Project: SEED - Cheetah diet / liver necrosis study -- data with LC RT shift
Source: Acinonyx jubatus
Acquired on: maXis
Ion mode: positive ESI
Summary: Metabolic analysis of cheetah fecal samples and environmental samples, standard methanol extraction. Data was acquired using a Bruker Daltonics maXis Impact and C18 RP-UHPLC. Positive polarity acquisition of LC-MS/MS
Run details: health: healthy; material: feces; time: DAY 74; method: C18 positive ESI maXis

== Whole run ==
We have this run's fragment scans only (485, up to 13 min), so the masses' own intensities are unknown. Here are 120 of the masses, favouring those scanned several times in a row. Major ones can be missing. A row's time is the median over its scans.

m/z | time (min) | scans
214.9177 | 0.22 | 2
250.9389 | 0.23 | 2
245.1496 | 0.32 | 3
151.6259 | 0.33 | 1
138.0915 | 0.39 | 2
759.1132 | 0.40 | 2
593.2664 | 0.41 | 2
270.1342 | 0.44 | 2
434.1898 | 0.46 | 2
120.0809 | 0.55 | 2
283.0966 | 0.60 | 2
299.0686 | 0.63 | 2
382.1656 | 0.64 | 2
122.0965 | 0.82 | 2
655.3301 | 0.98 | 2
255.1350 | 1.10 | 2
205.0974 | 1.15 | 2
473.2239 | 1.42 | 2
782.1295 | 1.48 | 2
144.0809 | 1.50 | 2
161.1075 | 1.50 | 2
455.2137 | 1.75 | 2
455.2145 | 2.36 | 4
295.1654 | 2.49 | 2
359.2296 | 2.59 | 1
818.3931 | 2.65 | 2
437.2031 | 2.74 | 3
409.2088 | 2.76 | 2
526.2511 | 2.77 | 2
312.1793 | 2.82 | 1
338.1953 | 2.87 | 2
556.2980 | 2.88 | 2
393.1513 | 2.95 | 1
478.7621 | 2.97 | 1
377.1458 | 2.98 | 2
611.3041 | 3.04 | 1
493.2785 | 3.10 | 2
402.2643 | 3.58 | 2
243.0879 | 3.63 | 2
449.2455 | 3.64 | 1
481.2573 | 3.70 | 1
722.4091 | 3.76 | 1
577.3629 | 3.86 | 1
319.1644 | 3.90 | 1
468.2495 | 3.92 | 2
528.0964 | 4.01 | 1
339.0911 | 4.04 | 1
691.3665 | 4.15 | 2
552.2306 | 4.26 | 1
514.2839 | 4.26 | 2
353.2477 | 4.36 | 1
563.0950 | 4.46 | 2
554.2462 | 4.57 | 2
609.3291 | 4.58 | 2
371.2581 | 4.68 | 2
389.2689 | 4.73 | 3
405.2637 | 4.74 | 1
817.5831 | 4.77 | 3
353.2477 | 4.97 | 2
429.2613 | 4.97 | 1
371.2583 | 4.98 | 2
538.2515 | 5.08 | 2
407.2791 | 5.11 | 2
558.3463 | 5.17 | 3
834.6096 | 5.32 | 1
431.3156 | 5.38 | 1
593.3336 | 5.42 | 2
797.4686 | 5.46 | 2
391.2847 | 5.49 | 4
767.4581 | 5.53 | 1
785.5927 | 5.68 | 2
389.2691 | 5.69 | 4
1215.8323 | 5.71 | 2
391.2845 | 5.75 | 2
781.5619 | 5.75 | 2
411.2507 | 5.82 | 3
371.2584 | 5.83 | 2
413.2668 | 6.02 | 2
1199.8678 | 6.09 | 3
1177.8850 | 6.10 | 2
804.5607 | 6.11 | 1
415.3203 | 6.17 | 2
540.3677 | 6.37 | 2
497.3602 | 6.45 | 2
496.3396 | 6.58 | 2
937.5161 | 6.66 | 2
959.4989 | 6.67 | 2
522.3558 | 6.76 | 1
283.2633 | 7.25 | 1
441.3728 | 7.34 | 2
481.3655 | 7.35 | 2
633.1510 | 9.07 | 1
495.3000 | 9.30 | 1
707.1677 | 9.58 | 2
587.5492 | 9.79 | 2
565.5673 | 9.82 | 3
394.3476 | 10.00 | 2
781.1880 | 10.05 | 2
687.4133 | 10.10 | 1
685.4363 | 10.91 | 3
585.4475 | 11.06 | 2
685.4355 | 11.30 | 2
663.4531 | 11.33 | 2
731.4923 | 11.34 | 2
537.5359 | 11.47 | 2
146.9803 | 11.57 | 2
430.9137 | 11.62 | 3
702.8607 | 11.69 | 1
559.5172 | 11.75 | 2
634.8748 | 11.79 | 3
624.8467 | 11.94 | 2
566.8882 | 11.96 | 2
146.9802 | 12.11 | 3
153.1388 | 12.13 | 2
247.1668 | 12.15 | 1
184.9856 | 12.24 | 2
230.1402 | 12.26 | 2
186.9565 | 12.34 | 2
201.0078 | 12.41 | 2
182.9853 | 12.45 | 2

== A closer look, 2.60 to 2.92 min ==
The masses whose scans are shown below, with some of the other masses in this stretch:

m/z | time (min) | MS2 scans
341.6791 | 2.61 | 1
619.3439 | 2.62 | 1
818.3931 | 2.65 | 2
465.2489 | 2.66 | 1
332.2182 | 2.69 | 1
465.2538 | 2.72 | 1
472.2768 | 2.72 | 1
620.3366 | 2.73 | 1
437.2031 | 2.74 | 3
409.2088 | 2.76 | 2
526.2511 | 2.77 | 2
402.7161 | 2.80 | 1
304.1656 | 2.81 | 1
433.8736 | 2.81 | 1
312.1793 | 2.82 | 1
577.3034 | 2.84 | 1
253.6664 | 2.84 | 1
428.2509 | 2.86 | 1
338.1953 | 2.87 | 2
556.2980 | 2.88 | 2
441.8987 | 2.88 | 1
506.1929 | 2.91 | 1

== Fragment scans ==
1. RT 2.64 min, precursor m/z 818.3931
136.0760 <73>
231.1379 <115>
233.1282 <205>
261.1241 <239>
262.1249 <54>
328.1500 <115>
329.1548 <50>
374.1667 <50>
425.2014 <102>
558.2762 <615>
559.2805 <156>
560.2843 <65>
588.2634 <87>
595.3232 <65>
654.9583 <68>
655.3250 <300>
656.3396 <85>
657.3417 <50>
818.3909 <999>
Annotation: Mass differences fit C6H10O5 to 656.3396. Tentative composition C38H56N7O13+.

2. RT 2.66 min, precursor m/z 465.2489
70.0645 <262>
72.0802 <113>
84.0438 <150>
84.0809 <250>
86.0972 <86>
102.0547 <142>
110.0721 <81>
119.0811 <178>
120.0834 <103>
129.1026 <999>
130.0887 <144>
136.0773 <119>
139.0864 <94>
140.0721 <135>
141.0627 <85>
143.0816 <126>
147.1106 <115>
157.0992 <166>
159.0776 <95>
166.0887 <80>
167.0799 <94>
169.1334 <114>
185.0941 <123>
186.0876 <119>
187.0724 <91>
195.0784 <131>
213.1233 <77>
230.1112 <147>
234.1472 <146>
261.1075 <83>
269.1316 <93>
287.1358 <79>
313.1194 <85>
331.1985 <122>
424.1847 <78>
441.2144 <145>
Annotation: By mass alone: 143.0816 C6H11N2O2+, 129.1026 C6H13N2O+, 119.0811 C4H11N2O2+, 102.0547 C4H8NO2+, 84.0809 C5H10N+. Often a marker: 84.0809 (lysine or pipecolate immonium); isomers are possible.

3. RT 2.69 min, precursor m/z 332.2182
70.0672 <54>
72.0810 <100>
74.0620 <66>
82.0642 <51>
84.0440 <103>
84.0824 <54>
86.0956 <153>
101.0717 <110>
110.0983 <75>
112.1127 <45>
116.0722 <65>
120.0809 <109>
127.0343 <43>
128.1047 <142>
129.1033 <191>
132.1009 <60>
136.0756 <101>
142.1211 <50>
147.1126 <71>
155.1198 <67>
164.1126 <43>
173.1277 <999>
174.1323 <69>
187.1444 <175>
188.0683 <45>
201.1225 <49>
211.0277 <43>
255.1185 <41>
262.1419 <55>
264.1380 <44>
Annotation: Likely formula C15H29N3O5 ([M+H]+, ion C15H30N3O5+). Class: Carboxylic acids and derivatives. This scan alone may not settle the call.
Chance of each structure for C15H29N3O5 [M+H]+: Ser-Leu-Leu, CC(C)CC(NC(=O)C(CC(C)C)NC(=O)C(N)CO)C(=O)O (0.06) | Ser-Leu-Ile, CCC(C)C(NC(=O)C(CC(C)C)NC(=O)C(N)CO)C(=O)O (0.04) | Ser-Ile-Ile, CCC(C)C(NC(=O)C(NC(=O)C(N)CO)C(C)CC)C(=O)O (0.04) | Ser-Ile-Leu, CCC(C)C(NC(=O)C(N)CO)C(=O)NC(CC(C)C)C(=O)O (0.03) | none of these (0.83)

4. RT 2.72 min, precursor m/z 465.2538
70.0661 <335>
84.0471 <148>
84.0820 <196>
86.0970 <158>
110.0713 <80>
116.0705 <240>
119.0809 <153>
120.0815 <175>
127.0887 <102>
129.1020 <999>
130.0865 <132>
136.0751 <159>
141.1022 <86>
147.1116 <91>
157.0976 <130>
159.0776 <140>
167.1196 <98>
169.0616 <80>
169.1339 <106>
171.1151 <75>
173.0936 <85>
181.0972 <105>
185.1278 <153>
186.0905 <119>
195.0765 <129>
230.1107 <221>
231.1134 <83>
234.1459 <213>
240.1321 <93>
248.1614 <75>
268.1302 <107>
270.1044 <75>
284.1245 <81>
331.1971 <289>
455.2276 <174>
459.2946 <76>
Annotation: By mass alone: 169.1339 C9H17N2O+, 157.0976 C7H13N2O2+, 130.0865 C6H12NO2+, 129.1020 C6H13N2O+, 116.0705 C5H10NO2+.

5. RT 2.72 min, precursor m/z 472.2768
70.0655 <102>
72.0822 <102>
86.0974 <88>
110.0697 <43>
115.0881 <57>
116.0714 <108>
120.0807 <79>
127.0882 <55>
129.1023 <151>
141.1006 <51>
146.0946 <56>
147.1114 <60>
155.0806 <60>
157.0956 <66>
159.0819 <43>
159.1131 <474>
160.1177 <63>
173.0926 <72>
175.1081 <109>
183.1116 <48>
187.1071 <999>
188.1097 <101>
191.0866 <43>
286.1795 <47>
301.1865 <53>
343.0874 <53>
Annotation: Tentative composition C21H38N5O7+.

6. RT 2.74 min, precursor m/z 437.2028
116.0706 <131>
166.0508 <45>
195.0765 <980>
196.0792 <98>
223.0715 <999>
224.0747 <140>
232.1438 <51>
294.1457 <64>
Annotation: Tentative composition C20H29N4O7+.

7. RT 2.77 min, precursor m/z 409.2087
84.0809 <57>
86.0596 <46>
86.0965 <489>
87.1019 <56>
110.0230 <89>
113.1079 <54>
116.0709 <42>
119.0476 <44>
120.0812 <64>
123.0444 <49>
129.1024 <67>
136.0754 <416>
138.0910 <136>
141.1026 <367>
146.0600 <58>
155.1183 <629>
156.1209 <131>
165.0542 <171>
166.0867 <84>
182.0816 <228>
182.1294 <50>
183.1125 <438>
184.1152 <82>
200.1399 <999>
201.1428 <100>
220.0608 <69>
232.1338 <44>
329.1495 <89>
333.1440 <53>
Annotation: Tentatively Asn-Leu-Tyr, CC(C)CC(NC(=O)C(N)CC(N)=O)C(=O)NC(Cc1ccc(O)cc1)C(=O)O or a related isomer (C19H28N4O6, [M+H]+). Class: Polypeptides.
Chance of each structure for C19H28N4O6 [M+H]+: Asn-Leu-Tyr, CC(C)CC(NC(=O)C(N)CC(N)=O)C(=O)NC(Cc1ccc(O)cc1)C(=O)O (0.42) | Asn-Ile-Tyr, CCC(C)C(NC(=O)C(N)CC(N)=O)C(=O)NC(Cc1ccc(O)cc1)C(=O)O (0.10) | none of these (0.48)

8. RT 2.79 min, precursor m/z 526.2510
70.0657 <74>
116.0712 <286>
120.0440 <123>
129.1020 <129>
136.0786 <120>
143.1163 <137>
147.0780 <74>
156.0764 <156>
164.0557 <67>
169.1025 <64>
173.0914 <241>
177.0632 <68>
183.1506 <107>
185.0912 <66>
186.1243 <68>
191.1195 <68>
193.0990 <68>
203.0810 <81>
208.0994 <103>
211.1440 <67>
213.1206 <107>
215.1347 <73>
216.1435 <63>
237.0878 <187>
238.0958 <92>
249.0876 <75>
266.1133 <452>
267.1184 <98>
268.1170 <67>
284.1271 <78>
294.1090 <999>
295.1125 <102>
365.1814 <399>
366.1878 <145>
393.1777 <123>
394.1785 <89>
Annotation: By mass alone: 156.0764 C6H10N3O2+, 129.1020 C6H13N2O+, 120.0440 C7H6NO+.

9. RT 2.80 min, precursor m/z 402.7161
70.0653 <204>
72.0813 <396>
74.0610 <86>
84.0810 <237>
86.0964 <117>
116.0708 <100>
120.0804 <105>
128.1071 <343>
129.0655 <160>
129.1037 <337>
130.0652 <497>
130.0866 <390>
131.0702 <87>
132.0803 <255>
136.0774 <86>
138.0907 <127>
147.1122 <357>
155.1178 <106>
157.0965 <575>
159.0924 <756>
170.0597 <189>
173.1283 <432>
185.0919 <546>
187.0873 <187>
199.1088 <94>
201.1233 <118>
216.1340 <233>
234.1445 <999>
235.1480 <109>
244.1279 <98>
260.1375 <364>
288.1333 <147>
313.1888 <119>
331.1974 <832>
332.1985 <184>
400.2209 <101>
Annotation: By mass alone: 173.1283 C8H17N2O2+, 130.0866 C6H12NO2+, 130.0652 C9H8N+, 128.1071 C7H14NO+, 72.0813 C4H10N+. Often a marker: 130.0652 (indole methylene); isomers are possible.

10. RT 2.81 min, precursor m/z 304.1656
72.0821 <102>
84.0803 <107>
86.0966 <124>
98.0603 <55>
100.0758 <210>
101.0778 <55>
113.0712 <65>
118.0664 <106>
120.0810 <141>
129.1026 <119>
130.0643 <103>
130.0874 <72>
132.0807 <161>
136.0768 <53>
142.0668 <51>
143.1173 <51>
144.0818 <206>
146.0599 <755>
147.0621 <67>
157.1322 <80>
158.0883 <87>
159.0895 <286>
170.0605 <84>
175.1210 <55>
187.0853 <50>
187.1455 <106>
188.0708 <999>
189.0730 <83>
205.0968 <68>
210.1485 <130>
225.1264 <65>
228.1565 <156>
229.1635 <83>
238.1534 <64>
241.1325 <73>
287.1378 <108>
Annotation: Tentatively Val-trp, CC(C)C(N)C(=O)NC(Cc1c[nH]c2ccccc12)C(=O)O or a related isomer (C16H21N3O3, [M+H]+). Class: Carboxylic acids and derivatives.

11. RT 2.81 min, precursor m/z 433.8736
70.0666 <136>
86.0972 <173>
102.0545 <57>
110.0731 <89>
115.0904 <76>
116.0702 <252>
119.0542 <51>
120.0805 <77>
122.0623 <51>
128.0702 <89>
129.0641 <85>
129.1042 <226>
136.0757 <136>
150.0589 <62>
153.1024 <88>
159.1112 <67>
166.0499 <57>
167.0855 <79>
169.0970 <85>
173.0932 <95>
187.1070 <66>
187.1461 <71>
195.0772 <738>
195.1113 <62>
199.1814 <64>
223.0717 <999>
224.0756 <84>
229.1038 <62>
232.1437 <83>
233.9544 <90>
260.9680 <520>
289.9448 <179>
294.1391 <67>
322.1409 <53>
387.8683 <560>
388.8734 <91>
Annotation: Mass differences fit CH2O2 to 387.8683. By mass alone: 169.0970 C8H13N2O2+, 153.1024 C8H13N2O+, 136.0757 C8H10NO+, 120.0805 C8H10N+, 116.0702 C5H10NO2+.

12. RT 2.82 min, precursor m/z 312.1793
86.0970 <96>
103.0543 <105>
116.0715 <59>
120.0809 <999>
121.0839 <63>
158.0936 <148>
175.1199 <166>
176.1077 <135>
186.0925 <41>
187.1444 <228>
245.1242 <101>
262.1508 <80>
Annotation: By mass alone: 120.0809 C8H10N+, 103.0543 C8H7+. Often a marker: 120.0809 (phenylalanine immonium); isomers are possible.

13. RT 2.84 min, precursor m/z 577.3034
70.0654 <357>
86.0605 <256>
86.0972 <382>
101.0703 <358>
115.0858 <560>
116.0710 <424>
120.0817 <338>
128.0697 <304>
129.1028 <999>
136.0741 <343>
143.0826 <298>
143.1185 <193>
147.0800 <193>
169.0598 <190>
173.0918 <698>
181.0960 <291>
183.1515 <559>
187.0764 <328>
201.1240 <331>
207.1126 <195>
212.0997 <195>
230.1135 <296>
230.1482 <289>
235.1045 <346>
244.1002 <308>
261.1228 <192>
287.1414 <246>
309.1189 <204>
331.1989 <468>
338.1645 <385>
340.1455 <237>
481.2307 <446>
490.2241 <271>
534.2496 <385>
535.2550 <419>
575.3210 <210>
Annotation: By mass alone: 173.0918 C7H13N2O3+, 129.1028 C6H13N2O+, 116.0710 C5H10NO2+, 86.0605 C4H8NO+, 70.0654 C4H8N+. Often a marker: 70.0654 (proline immonium); isomers are possible.

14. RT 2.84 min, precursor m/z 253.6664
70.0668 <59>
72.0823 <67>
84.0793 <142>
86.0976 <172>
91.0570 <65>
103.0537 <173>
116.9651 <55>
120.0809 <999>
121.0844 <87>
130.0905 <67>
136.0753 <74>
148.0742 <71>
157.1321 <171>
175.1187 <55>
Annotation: No annotation.

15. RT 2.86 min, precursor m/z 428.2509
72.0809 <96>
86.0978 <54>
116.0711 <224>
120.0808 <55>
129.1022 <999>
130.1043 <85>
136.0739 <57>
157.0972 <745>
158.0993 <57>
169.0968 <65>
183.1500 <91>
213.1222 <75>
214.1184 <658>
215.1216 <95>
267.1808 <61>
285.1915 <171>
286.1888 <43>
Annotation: Tentatively CC(C)C(NC(=O)CN)C(=O)NCC(=O)NC(C(=O)N1CCCC1C(=O)O)C(C)C or a related isomer (C19H33N5O6, [M+H]+).

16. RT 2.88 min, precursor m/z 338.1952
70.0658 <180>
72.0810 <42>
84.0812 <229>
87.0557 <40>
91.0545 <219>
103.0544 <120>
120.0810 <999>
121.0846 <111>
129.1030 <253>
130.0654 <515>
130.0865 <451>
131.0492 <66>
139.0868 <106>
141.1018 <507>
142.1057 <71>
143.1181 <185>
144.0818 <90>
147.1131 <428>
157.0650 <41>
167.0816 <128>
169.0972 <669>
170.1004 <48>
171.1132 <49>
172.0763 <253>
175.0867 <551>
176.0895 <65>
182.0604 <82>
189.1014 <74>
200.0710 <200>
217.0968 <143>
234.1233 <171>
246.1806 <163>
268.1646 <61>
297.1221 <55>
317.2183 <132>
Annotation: By mass alone: 147.1131 C6H15N2O2+, 130.0865 C6H12NO2+, 130.0654 C9H8N+, 120.0810 C8H10N+, 84.0812 C5H10N+. Often a marker: 130.0654 (indole methylene), 120.0810 (phenylalanine immonium), 84.0812 (lysine or pipecolate immonium); isomers are possible.

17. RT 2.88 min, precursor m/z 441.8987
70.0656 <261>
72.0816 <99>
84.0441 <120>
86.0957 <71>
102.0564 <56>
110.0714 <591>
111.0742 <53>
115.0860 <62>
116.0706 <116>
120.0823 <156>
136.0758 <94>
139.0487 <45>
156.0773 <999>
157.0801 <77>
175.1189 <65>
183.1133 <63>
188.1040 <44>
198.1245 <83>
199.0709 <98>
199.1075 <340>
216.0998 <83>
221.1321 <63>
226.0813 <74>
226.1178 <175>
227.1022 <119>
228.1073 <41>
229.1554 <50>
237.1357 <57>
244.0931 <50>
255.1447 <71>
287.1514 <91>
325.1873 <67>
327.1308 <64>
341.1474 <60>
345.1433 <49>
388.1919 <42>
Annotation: By mass alone: 156.0773 C6H10N3O2+, 116.0706 C5H10NO2+, 110.0714 C5H8N3+, 84.0441 C4H6NO+, 70.0656 C4H8N+. Often a marker: 110.0714 (histidine immonium), 70.0656 (proline immonium); isomers are possible.

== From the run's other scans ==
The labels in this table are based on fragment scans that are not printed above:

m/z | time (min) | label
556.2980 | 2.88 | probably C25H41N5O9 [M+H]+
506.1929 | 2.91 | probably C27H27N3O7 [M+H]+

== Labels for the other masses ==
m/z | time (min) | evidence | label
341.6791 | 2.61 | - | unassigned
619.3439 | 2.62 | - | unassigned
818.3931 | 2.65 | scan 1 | tentatively C38H56N7O13+
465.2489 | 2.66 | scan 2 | unassigned
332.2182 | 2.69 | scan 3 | probably C15H29N3O5 [M+H]+
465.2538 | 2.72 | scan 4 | unassigned
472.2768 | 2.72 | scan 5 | tentatively C21H38N5O7+
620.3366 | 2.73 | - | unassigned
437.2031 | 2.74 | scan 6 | tentatively C20H29N4O7+
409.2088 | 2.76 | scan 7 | tentatively Asn-Leu-Tyr or an isomer, C19H28N4O6 [M+H]+
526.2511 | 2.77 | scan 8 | unassigned
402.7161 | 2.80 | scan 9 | unassigned
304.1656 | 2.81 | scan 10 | tentatively Val-trp or an isomer, C16H21N3O3 [M+H]+
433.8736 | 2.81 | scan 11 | unassigned
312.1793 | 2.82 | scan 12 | unassigned
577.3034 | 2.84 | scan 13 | unassigned
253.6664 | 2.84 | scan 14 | unassigned
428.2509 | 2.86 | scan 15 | tentatively CC(C)C(NC(=O)CN)C(=O)NCC(=O)NC(C(=O)N1CCCC1C(=O)O)C(C)C or an isomer, C19H33N5O6 [M+H]+
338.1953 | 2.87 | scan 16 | unassigned
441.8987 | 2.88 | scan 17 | unassigned